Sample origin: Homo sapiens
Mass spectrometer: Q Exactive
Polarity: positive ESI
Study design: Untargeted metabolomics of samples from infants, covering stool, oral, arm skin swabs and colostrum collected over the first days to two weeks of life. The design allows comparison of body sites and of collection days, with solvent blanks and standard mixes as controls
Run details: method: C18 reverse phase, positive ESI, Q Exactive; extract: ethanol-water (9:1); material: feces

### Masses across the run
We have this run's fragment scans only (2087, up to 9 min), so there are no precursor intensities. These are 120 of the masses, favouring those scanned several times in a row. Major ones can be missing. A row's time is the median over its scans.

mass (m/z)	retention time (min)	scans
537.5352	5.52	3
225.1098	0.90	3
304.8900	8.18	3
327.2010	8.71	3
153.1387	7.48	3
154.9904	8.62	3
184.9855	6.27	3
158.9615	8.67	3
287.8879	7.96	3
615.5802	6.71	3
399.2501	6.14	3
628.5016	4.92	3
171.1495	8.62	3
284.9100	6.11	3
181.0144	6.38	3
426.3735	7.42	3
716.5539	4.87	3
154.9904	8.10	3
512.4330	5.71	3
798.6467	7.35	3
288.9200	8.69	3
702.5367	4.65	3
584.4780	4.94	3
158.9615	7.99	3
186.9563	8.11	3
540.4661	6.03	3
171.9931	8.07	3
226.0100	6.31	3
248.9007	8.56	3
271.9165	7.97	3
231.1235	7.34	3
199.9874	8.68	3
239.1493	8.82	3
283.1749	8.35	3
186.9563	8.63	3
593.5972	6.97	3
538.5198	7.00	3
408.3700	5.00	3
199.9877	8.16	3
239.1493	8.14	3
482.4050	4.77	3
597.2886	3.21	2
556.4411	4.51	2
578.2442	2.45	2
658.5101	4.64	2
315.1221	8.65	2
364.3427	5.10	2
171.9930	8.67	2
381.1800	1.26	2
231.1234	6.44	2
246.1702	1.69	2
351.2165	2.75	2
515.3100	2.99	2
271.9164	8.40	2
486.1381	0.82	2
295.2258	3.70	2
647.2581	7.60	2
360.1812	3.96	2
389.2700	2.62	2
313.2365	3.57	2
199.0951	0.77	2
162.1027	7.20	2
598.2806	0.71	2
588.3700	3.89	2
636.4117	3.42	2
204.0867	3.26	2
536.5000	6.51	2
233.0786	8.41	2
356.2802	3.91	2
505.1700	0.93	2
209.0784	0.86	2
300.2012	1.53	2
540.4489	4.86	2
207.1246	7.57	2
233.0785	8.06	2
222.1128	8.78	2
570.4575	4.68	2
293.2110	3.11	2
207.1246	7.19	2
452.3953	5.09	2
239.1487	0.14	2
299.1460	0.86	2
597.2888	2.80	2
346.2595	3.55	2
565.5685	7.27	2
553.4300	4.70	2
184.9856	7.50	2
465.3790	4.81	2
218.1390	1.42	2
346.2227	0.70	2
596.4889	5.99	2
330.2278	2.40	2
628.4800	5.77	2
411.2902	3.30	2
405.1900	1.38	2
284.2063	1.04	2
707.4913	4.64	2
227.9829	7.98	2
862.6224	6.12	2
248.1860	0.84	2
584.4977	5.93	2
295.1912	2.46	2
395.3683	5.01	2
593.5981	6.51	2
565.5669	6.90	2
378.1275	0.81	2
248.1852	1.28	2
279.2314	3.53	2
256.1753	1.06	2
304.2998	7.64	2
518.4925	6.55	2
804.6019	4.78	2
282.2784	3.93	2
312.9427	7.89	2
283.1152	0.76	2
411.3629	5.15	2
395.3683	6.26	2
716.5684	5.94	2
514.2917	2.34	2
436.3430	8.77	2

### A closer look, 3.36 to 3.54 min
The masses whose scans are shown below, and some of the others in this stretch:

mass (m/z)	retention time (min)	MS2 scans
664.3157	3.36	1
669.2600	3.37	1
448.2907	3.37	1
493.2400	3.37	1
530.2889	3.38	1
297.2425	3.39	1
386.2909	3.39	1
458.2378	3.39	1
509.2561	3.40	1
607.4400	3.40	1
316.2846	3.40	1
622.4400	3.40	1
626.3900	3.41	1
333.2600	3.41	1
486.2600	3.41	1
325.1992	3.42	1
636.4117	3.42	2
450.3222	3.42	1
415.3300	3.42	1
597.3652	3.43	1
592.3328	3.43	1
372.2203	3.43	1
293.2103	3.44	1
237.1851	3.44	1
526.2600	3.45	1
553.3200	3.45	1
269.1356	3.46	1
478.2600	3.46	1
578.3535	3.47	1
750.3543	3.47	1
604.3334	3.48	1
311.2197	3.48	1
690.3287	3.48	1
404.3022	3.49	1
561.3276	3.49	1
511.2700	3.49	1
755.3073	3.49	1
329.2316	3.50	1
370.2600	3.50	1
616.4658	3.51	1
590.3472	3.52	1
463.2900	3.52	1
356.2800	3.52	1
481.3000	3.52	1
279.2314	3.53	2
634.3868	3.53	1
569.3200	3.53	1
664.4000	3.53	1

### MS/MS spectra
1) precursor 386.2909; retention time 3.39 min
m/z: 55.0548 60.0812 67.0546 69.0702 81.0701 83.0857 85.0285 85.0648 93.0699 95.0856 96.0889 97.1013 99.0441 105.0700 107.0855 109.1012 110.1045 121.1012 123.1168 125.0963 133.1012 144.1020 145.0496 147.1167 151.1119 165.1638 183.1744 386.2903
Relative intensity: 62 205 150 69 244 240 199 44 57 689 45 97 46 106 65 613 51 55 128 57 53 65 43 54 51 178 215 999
C21H40NO5+; most likely C21H39NO5 as [M+H]+. No structure assigned.
Peak assignments:
- 386.2903 precursor
- 183.1744 C12H23O+
- 165.1638 C12H21+
- 151.1119 C10H15O+
- 147.1167 C11H15+
- 145.0496 C6H9O4+
- 144.1020 C7H14NO2+
- 133.1012 C10H13+
- 125.0963 C8H13O+
- 123.1168 C9H15+
- 109.1012 C8H13+
- 107.0855 C8H11+
- 105.0700 C8H9+
- 99.0441 C5H7O2+
- 97.1013 C7H13+
- 95.0856 C7H11+
- 93.0699 C7H9+
- 85.0648 C5H9O+
- 85.0285 C4H5O2+
- 83.0857 C6H11+
- 81.0701 C6H9+
- 69.0702 C5H9+
- 67.0546 C5H7+
- 60.0812 C3H10N+
- 55.0548 C4H7+

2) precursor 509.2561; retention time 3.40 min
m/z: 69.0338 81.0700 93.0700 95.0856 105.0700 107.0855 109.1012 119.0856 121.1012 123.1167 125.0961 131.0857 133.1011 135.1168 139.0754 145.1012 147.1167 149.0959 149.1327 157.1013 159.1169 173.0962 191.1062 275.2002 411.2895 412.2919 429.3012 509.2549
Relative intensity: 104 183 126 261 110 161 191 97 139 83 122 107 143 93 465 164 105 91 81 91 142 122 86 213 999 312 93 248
Fragments with one fitting formula: 159.1169 C12H15+, 157.1013 C12H13+, 149.1327 C11H17+, 147.1167 C11H15+, 145.1012 C11H13+, 135.1168 C10H15+, 133.1011 C10H13+, 131.0857 C10H11+, 123.1167 C9H15+, 119.0856 C9H11+, 109.1012 C8H13+, 107.0855 C8H11+, 105.0700 C8H9+, 95.0856 C7H11+, 93.0700 C7H9+, 81.0700 C6H9+, 69.0338 C4H5O+.

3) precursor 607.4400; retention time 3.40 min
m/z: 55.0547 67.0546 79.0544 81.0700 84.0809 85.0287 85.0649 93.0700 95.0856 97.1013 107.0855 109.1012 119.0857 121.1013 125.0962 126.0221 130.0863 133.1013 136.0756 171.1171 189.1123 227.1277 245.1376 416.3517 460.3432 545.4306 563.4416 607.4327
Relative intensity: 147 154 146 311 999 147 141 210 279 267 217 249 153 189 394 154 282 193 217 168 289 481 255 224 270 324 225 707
Fragments with one fitting formula: 171.1171 C13H15+, 133.1013 C10H13+, 119.0857 C9H11+, 109.1012 C8H13+, 107.0855 C8H11+, 97.1013 C7H13+, 95.0856 C7H11+, 93.0700 C7H9+, 85.0287 C4H5O2+, 84.0809 C5H10N+, 81.0700 C6H9+, 79.0544 C6H7+, 67.0546 C5H7+, 55.0547 C4H7+. Often a marker: 84.0809 (lysine or pipecolate immonium); isomers are possible.

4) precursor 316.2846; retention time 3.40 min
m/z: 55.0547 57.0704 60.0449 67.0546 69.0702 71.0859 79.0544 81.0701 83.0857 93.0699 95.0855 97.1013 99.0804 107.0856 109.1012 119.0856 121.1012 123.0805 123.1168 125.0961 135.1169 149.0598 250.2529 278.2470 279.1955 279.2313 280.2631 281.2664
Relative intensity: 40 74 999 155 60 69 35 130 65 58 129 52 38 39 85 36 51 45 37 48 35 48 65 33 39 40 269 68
C18H38NO3+; most likely C18H37NO3 as [M+H]+. No structure assigned.
Peak assignments:
- 280.2631 C18H34NO+
- 250.2529 C17H32N+
- 125.0961 C8H13O+
- 123.0805 C8H11O+
- 109.1012 C8H13+
- 97.1013 C7H13+
- 95.0855 C7H11+
- 93.0699 C7H9+
- 83.0857 C6H11+
- 81.0701 C6H9+
- 71.0859 C5H11+
- 69.0702 C5H9+
- 67.0546 C5H7+
- 60.0449 C2H6NO+
- 57.0704 C4H9+

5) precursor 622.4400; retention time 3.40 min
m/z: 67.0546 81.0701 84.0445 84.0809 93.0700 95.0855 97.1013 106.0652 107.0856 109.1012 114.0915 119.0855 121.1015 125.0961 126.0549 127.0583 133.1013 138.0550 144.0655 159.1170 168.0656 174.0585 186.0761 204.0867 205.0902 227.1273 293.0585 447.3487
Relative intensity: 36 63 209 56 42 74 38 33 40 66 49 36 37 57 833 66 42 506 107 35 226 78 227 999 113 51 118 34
Fragments with one fitting formula: 144.0655 C6H10NO3+, 109.1012 C8H13+, 95.0855 C7H11+, 84.0809 C5H10N+, 84.0445 C4H6NO+, 81.0701 C6H9+. Often a marker: 84.0445 (glutamate or glutamine fragment); isomers are possible.

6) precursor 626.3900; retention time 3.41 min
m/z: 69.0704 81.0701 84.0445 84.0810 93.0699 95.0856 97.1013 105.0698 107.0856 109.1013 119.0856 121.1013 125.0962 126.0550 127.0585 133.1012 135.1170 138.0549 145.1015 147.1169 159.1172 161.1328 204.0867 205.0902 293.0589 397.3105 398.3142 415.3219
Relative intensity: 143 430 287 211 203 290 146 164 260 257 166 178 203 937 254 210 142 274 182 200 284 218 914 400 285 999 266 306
The ion is C33H56NO10+. Likely class: Steroids and steroid derivatives.
Peak assignments:
- 415.3219 C27H43O3+
- 397.3105 C27H41O2+
- 204.0867 C8H14NO5+
- 161.1328 C12H17+
- 159.1172 C12H15+
- 147.1169 C11H15+
- 145.1015 C11H13+
- 135.1170 C10H15+
- 133.1012 C10H13+
- 125.0962 C8H13O+
- 119.0856 C9H11+
- 109.1013 C8H13+
- 107.0856 C8H11+
- 105.0698 C8H9+
- 97.1013 C7H13+
- 95.0856 C7H11+
- 93.0699 C7H9+
- 81.0701 C6H9+
- 69.0704 C5H9+

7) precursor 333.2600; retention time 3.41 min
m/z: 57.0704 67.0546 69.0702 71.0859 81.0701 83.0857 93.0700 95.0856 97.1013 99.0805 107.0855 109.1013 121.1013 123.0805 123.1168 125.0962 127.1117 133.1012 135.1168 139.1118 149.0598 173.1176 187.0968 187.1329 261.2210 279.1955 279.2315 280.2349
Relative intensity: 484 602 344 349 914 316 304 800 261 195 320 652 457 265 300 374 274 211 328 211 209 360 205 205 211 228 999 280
Fragments with one fitting formula: 135.1168 C10H15+, 133.1012 C10H13+, 123.1168 C9H15+, 109.1013 C8H13+, 107.0855 C8H11+, 97.1013 C7H13+, 95.0856 C7H11+, 93.0700 C7H9+, 83.0857 C6H11+, 81.0701 C6H9+, 71.0859 C5H11+, 69.0702 C5H9+, 67.0546 C5H7+, 57.0704 C4H9+.

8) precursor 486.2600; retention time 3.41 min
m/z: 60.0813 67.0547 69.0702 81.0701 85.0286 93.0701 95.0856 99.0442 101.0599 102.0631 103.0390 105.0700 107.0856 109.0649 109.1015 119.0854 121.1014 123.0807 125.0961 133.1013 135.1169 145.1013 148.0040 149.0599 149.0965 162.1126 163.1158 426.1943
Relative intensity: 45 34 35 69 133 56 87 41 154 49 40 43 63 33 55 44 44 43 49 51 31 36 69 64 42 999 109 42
Fragments with one fitting formula: 133.1013 C10H13+, 109.1015 C8H13+, 107.0856 C8H11+, 95.0856 C7H11+, 93.0701 C7H9+, 85.0286 C4H5O2+, 81.0701 C6H9+.

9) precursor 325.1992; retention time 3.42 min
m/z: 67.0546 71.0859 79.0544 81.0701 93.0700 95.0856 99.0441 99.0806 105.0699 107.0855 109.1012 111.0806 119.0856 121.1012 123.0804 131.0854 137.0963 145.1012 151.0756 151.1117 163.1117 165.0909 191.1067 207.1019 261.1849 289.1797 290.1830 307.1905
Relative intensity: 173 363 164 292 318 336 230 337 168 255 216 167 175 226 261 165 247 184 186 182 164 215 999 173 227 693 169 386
A weak lead: FA 18:4;O3, C18H28O5, [M+H]+.
Peak assignments:
- 307.1905 C18H27O4+
- 289.1797 C18H25O3+
- 261.1849 C17H25O2+
- 207.1019 C12H15O3+
- 191.1067 C12H15O2+
- 165.0909 C10H13O2+
- 163.1117 C11H15O+
- 151.1117 C10H15O+
- 151.0756 C9H11O2+
- 145.1012 C11H13+
- 137.0963 C9H13O+
- 131.0854 C10H11+
- 123.0804 C8H11O+
- 119.0856 C9H11+
- 111.0806 C7H11O+
- 109.1012 C8H13+
- 107.0855 C8H11+
- 105.0699 C8H9+
- 99.0806 C6H11O+
- 99.0441 C5H7O2+
- 95.0856 C7H11+
- 93.0700 C7H9+
- 81.0701 C6H9+
- 79.0544 C6H7+
- 71.0859 C5H11+
- 67.0546 C5H7+

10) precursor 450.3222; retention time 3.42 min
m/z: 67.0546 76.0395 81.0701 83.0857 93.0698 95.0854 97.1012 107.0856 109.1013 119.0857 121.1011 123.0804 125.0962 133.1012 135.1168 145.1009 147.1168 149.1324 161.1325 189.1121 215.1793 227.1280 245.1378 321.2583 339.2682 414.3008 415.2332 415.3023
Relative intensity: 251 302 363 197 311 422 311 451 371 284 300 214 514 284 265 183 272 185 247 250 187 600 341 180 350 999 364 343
Likely glycodeoxycholic acid, CC(CCC(=O)NCC(=O)O)C1CCC2C3CCC4CC(O)CCC4(C)C3CC(O)C12C or a close isomer (C26H43NO5, [M+H]+). Likely class: Steroids and steroid derivatives.
Peak assignments:
- 414.3008 C26H40NO3+
- 339.2682 C24H35O+
- 321.2583 C24H33+
- 245.1378 C12H21O5+
- 227.1280 C12H19O4+
- 215.1793 C16H23+
- 189.1121 C9H17O4+
- 161.1325 C12H17+
- 149.1324 C11H17+
- 147.1168 C11H15+
- 145.1009 C11H13+
- 135.1168 C10H15+
- 133.1012 C10H13+
- 125.0962 C8H13O+
- 123.0804 C8H11O+
- 119.0857 C9H11+
- 109.1013 C8H13+
- 107.0856 C8H11+
- 97.1012 C7H13+
- 95.0854 C7H11+
- 93.0698 C7H9+
- 83.0857 C6H11+
- 81.0701 C6H9+
- 76.0395 C2H6NO2+
- 67.0546 C5H7+
Ranked candidates for C26H43NO5 [M+H]+:
- glycodeoxycholic acid, CC(CCC(=O)NCC(=O)O)C1CCC2C3CCC4CC(O)CCC4(C)C3CC(O)C12C 12%
- something else 88%

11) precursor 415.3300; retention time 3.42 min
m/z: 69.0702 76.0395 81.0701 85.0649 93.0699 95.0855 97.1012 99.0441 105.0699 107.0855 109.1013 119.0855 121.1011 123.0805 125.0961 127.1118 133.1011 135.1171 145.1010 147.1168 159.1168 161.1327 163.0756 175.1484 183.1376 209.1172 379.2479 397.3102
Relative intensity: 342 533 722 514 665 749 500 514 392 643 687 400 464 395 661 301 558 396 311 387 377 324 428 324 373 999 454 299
Fragments with one fitting formula: 161.1327 C12H17+, 159.1168 C12H15+, 147.1168 C11H15+, 145.1010 C11H13+, 135.1171 C10H15+, 133.1011 C10H13+, 119.0855 C9H11+, 109.1013 C8H13+, 107.0855 C8H11+, 105.0699 C8H9+, 97.1012 C7H13+, 95.0855 C7H11+, 93.0699 C7H9+, 81.0701 C6H9+, 76.0395 C2H6NO2+, 69.0702 C5H9+.

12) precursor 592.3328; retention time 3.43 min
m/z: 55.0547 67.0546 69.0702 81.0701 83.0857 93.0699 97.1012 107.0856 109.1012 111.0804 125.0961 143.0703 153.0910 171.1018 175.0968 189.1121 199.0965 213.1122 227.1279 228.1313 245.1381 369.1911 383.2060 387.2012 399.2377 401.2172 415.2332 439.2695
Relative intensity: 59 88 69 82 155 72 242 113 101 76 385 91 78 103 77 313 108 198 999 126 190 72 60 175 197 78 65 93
Best ion formula, uncertain: C28H50NO12+.
Peak assignments:
- 439.2695 C24H39O7+
- 415.2332 C21H35O8+
- 401.2172 C20H33O8+
- 399.2377 C21H35O7+
- 387.2012 C19H31O8+
- 383.2060 C20H31O7+
- 369.1911 C19H29O7+
- 245.1381 C12H21O5+
- 227.1279 C12H19O4+
- 213.1122 C11H17O4+
- 199.0965 C10H15O4+
- 189.1121 C9H17O4+
- 175.0968 C8H15O4+
- 171.1018 C9H15O3+
- 153.0910 C9H13O2+
- 143.0703 C7H11O3+
- 125.0961 C8H13O+
- 111.0804 C7H11O+
- 109.1012 C8H13+
- 107.0856 C8H11+
- 97.1012 C7H13+
- 93.0699 C7H9+
- 83.0857 C6H11+
- 81.0701 C6H9+
- 69.0702 C5H9+
- 67.0546 C5H7+
- 55.0547 C4H7+

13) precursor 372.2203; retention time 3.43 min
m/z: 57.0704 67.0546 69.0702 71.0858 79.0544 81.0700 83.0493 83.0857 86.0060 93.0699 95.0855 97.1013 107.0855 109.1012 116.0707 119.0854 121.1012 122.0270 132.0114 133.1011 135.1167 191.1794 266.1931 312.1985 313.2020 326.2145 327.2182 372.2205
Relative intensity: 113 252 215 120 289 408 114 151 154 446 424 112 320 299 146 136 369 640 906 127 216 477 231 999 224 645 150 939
C19H34NO4S+; most likely C19H33NO4S as [M+H]+. No structure assigned.
Peak assignments:
- 372.2205 precursor
- 326.2145 C18H32NO2S+
- 312.1985 C17H30NO2S+
- 266.1931 C16H28NS+
- 191.1794 C14H23+
- 135.1167 C10H15+
- 133.1011 C10H13+
- 132.0114 C4H6NO2S+
- 122.0270 C3H8NO2S+
- 119.0854 C9H11+
- 116.0707 C5H10NO2+
- 109.1012 C8H13+
- 107.0855 C8H11+
- 97.1013 C7H13+
- 95.0855 C7H11+
- 93.0699 C7H9+
- 86.0060 C3H4NS+
- 83.0857 C6H11+
- 83.0493 C5H7O+
- 81.0700 C6H9+
- 79.0544 C6H7+
- 71.0858 C5H11+
- 69.0702 C5H9+
- 67.0546 C5H7+
- 57.0704 C4H9+

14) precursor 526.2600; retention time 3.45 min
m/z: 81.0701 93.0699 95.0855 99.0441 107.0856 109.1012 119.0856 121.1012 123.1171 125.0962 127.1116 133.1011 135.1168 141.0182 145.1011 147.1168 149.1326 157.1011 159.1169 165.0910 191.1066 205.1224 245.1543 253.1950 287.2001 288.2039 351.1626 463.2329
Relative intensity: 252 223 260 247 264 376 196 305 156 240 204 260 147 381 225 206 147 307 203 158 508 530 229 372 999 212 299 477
Tentative formulas, best first: C33H36NO5+, score 0.23. Fragments with one fitting formula: 159.1169 C12H15+, 157.1011 C12H13+, 149.1326 C11H17+, 147.1168 C11H15+, 145.1011 C11H13+, 135.1168 C10H15+, 133.1011 C10H13+, 123.1171 C9H15+, 119.0856 C9H11+, 109.1012 C8H13+, 107.0856 C8H11+, 95.0855 C7H11+, 93.0699 C7H9+, 81.0701 C6H9+.

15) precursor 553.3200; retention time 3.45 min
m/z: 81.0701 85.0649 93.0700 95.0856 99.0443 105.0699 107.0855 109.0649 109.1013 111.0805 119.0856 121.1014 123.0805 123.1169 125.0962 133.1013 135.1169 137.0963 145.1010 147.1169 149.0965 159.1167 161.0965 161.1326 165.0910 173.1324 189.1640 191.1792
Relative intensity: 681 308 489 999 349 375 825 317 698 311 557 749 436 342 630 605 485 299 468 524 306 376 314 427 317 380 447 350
Tentative formulas, best first: C26H49O12+, score 0.34; C30H49O7S+, score 0.09. Fragments with one fitting formula: 173.1324 C13H17+, 161.1326 C12H17+, 159.1167 C12H15+, 149.0965 C10H13O+, 147.1169 C11H15+, 145.1010 C11H13+, 135.1169 C10H15+, 133.1013 C10H13+, 123.1169 C9H15+, 119.0856 C9H11+, 109.1013 C8H13+, 107.0855 C8H11+, 105.0699 C8H9+, 99.0443 C5H7O2+, 95.0856 C7H11+, 93.0700 C7H9+, 81.0701 C6H9+.

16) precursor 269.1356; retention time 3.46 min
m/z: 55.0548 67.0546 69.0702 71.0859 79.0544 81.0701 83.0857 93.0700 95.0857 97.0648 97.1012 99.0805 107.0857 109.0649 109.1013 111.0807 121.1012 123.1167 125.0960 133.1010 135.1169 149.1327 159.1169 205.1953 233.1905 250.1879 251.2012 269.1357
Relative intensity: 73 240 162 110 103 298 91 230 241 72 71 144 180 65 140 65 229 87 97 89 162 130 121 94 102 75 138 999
Best ion formula, uncertain: C12H22NaO5+. This spectrum alone may not be enough to confirm it.
Peak assignments:
- 269.1357 precursor
- 149.1327 C11H17+
- 135.1169 C10H15+
- 133.1010 C10H13+
- 125.0960 C8H13O+
- 123.1167 C9H15+
- 111.0807 C7H11O+
- 109.1013 C8H13+
- 109.0649 C7H9O+
- 107.0857 C8H11+
- 99.0805 C6H11O+
- 97.1012 C7H13+
- 97.0648 C6H9O+
- 95.0857 C7H11+
- 93.0700 C7H9+
- 83.0857 C6H11+
- 81.0701 C6H9+
- 79.0544 C6H7+
- 71.0859 C5H11+
- 69.0702 C5H9+
- 67.0546 C5H7+
- 55.0548 C4H7+

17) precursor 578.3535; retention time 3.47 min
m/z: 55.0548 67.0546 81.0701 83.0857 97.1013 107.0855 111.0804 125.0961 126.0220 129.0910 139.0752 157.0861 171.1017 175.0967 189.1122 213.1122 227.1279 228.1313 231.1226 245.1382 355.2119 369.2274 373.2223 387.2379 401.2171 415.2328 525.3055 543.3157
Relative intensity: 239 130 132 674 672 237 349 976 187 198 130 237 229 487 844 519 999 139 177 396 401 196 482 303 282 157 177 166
Best ion formula, uncertain: C28H52NO11+.
Peak assignments:
- 543.3157 C28H47O10+
- 525.3055 C28H45O9+
- 415.2328 C21H35O8+
- 401.2171 C20H33O8+
- 387.2379 C20H35O7+
- 373.2223 C19H33O7+
- 369.2274 C20H33O6+
- 355.2119 C19H31O6+
- 245.1382 C12H21O5+
- 231.1226 C11H19O5+
- 227.1279 C12H19O4+
- 213.1122 C11H17O4+
- 189.1122 C9H17O4+
- 175.0967 C8H15O4+
- 171.1017 C9H15O3+
- 157.0861 C8H13O3+
- 139.0752 C8H11O2+
- 129.0910 C7H13O2+
- 125.0961 C8H13O+
- 111.0804 C7H11O+
- 107.0855 C8H11+
- 97.1013 C7H13+
- 83.0857 C6H11+
- 81.0701 C6H9+
- 67.0546 C5H7+
- 55.0548 C4H7+

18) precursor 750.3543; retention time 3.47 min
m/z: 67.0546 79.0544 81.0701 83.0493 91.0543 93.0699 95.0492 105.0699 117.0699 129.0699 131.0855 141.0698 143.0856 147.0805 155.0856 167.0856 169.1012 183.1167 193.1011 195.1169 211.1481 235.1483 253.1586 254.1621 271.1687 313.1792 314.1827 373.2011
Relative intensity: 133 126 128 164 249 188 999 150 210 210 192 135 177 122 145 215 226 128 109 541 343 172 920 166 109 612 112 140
C34H56NO17+; most likely C34H52O17 as [M+NH4]+. No structure assigned.
Peak assignments:
- 373.2011 C22H29O5+
- 313.1792 C20H25O3+
- 271.1687 C18H23O2+
- 253.1586 C18H21O+
- 235.1483 C18H19+
- 211.1481 C16H19+
- 195.1169 C15H15+
- 193.1011 C15H13+
- 183.1167 C14H15+
- 169.1012 C13H13+
- 167.0856 C13H11+
- 155.0856 C12H11+
- 147.0805 C10H11O+
- 143.0856 C11H11+
- 141.0698 C11H9+
- 131.0855 C10H11+
- 129.0699 C10H9+
- 117.0699 C9H9+
- 105.0699 C8H9+
- 95.0492 C6H7O+
- 93.0699 C7H9+
- 91.0543 C7H7+
- 83.0493 C5H7O+
- 81.0701 C6H9+
- 79.0544 C6H7+
- 67.0546 C5H7+

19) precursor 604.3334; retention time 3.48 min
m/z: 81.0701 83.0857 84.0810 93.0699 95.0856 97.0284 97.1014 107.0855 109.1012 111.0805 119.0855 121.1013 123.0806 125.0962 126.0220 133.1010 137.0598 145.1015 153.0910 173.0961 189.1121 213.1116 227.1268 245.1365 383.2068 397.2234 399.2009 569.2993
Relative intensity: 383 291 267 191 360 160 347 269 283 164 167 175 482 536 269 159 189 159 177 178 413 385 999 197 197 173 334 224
The ion is C29H50NO12+.
Peak assignments:
- 569.2993 C29H45O11+
- 399.2009 C20H31O8+
- 397.2234 C21H33O7+
- 383.2068 C20H31O7+
- 227.1268 C12H19O4+
- 213.1116 C11H17O4+
- 189.1121 C9H17O4+
- 173.0961 C12H13O+
- 153.0910 C9H13O2+
- 145.1015 C11H13+
- 137.0598 C8H9O2+
- 133.1010 C10H13+
- 125.0962 C8H13O+
- 123.0806 C8H11O+
- 119.0855 C9H11+
- 111.0805 C7H11O+
- 109.1012 C8H13+
- 107.0855 C8H11+
- 97.1014 C7H13+
- 97.0284 C5H5O2+
- 95.0856 C7H11+
- 93.0699 C7H9+
- 83.0857 C6H11+
- 81.0701 C6H9+

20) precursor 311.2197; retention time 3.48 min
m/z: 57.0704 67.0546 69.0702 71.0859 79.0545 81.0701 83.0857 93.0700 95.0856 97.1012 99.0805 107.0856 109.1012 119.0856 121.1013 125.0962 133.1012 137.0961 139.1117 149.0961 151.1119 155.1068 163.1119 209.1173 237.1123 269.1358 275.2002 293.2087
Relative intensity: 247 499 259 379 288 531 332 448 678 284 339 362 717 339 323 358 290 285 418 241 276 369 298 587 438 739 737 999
Best ion formula, uncertain: C18H31O4+. This scan alone may not settle the call.
Peak assignments:
- 275.2002 C18H27O2+
- 209.1173 C12H17O3+
- 163.1119 C11H15O+
- 155.1068 C9H15O2+
- 151.1119 C10H15O+
- 149.0961 C10H13O+
- 139.1117 C9H15O+
- 137.0961 C9H13O+
- 133.1012 C10H13+
- 125.0962 C8H13O+
- 119.0856 C9H11+
- 109.1012 C8H13+
- 107.0856 C8H11+
- 99.0805 C6H11O+
- 97.1012 C7H13+
- 95.0856 C7H11+
- 93.0700 C7H9+
- 83.0857 C6H11+
- 81.0701 C6H9+
- 79.0545 C6H7+
- 71.0859 C5H11+
- 69.0702 C5H9+
- 67.0546 C5H7+
- 57.0704 C4H9+

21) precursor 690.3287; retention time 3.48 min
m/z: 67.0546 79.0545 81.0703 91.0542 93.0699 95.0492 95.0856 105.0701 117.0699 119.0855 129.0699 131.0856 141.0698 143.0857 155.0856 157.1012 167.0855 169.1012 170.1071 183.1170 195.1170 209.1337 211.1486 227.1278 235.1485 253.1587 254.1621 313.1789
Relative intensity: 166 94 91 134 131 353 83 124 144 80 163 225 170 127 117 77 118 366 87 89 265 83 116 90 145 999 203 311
C32H52NO15+; most likely C32H48O15 as [M+NH4]+. No structure assigned.
Peak assignments:
- 313.1789 C20H25O3+
- 253.1587 C18H21O+
- 235.1485 C18H19+
- 227.1278 C12H19O4+
- 211.1486 C16H19+
- 209.1337 C16H17+
- 195.1170 C15H15+
- 183.1170 C14H15+
- 169.1012 C13H13+
- 167.0855 C13H11+
- 157.1012 C12H13+
- 155.0856 C12H11+
- 143.0857 C11H11+
- 141.0698 C11H9+
- 131.0856 C10H11+
- 129.0699 C10H9+
- 119.0855 C9H11+
- 117.0699 C9H9+
- 105.0701 C8H9+
- 95.0856 C7H11+
- 95.0492 C6H7O+
- 93.0699 C7H9+
- 91.0542 C7H7+
- 81.0703 C6H9+
- 79.0545 C6H7+
- 67.0546 C5H7+

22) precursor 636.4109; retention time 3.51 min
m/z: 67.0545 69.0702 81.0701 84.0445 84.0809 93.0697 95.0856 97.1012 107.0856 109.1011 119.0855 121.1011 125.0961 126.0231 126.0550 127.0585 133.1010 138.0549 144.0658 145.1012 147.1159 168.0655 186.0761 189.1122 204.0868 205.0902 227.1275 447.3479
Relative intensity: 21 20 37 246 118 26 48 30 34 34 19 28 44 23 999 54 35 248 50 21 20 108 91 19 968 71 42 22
Tentative formulas, best first: C35H58NO9+, score 0.57. Under C35H58NO9+: peaks explained: 227.1275 C12H19O4+, 204.0868 C8H14NO5+, 186.0761 C8H12NO4+, 168.0655 C8H10NO3+, 125.0961 C8H13O+, 95.0856 C7H11+.

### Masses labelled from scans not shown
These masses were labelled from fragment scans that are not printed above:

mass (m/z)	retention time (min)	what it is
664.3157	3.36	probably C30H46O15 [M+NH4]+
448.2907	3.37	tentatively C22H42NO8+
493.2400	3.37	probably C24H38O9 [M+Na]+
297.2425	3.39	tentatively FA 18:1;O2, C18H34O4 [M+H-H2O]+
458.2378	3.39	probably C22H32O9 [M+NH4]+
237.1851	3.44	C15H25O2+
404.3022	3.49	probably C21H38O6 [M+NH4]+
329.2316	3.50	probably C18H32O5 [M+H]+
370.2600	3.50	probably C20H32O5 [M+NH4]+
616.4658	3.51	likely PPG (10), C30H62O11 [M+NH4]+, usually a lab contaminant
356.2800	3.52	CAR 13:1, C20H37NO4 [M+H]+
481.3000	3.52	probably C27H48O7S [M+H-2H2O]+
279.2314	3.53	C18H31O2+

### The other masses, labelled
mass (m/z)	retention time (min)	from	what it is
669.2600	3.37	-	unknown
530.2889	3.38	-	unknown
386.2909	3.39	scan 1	probably C21H39NO5 [M+H]+
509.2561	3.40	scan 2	unknown
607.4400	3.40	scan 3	unknown
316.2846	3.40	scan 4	probably C18H37NO3 [M+H]+
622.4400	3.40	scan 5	unknown
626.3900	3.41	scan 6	C33H56NO10+
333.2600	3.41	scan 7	unknown
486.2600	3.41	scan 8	unknown
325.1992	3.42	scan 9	tentatively FA 18:4;O3, C18H28O5 [M+H]+
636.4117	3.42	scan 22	unknown
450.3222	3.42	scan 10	likely glycodeoxycholic acid or an isomer, C26H43NO5 [M+H]+
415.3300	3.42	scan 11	unknown
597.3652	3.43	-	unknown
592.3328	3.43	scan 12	tentatively C28H50NO12+
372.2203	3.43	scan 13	probably C19H33NO4S [M+H]+
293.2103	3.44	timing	probably [M+H-2H2O]+ of the molecule that gives 329.2316 (C18H32O5)
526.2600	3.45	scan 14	unknown
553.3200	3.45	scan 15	unknown
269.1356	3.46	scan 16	tentatively C12H22NaO5+
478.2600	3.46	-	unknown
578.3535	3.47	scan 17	tentatively C28H52NO11+
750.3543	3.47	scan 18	probably C34H52O17 [M+NH4]+
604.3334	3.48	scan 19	C29H50NO12+
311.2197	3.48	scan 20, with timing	probably [M+H-H2O]+ of the molecule that gives 329.2316 (C18H32O5)
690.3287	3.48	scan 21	probably C32H48O15 [M+NH4]+
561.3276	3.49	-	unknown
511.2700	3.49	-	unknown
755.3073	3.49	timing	probably [M+Na]+ of the molecule that gives 750.3543 (C34H52O17)
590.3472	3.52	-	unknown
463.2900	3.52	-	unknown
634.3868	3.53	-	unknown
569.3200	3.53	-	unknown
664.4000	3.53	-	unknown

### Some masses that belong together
- At 3.47 min, 2 masses probably come from one molecule, C34H52O17: 750.3543 [M+NH4]+ and 755.3073 [M+Na]+.
- At 3.50 min, 3 masses probably come from one molecule, C18H32O5: 329.2316 [M+H]+, 311.2197 [M+H-H2O]+ and 293.2103 [M+H-2H2O]+.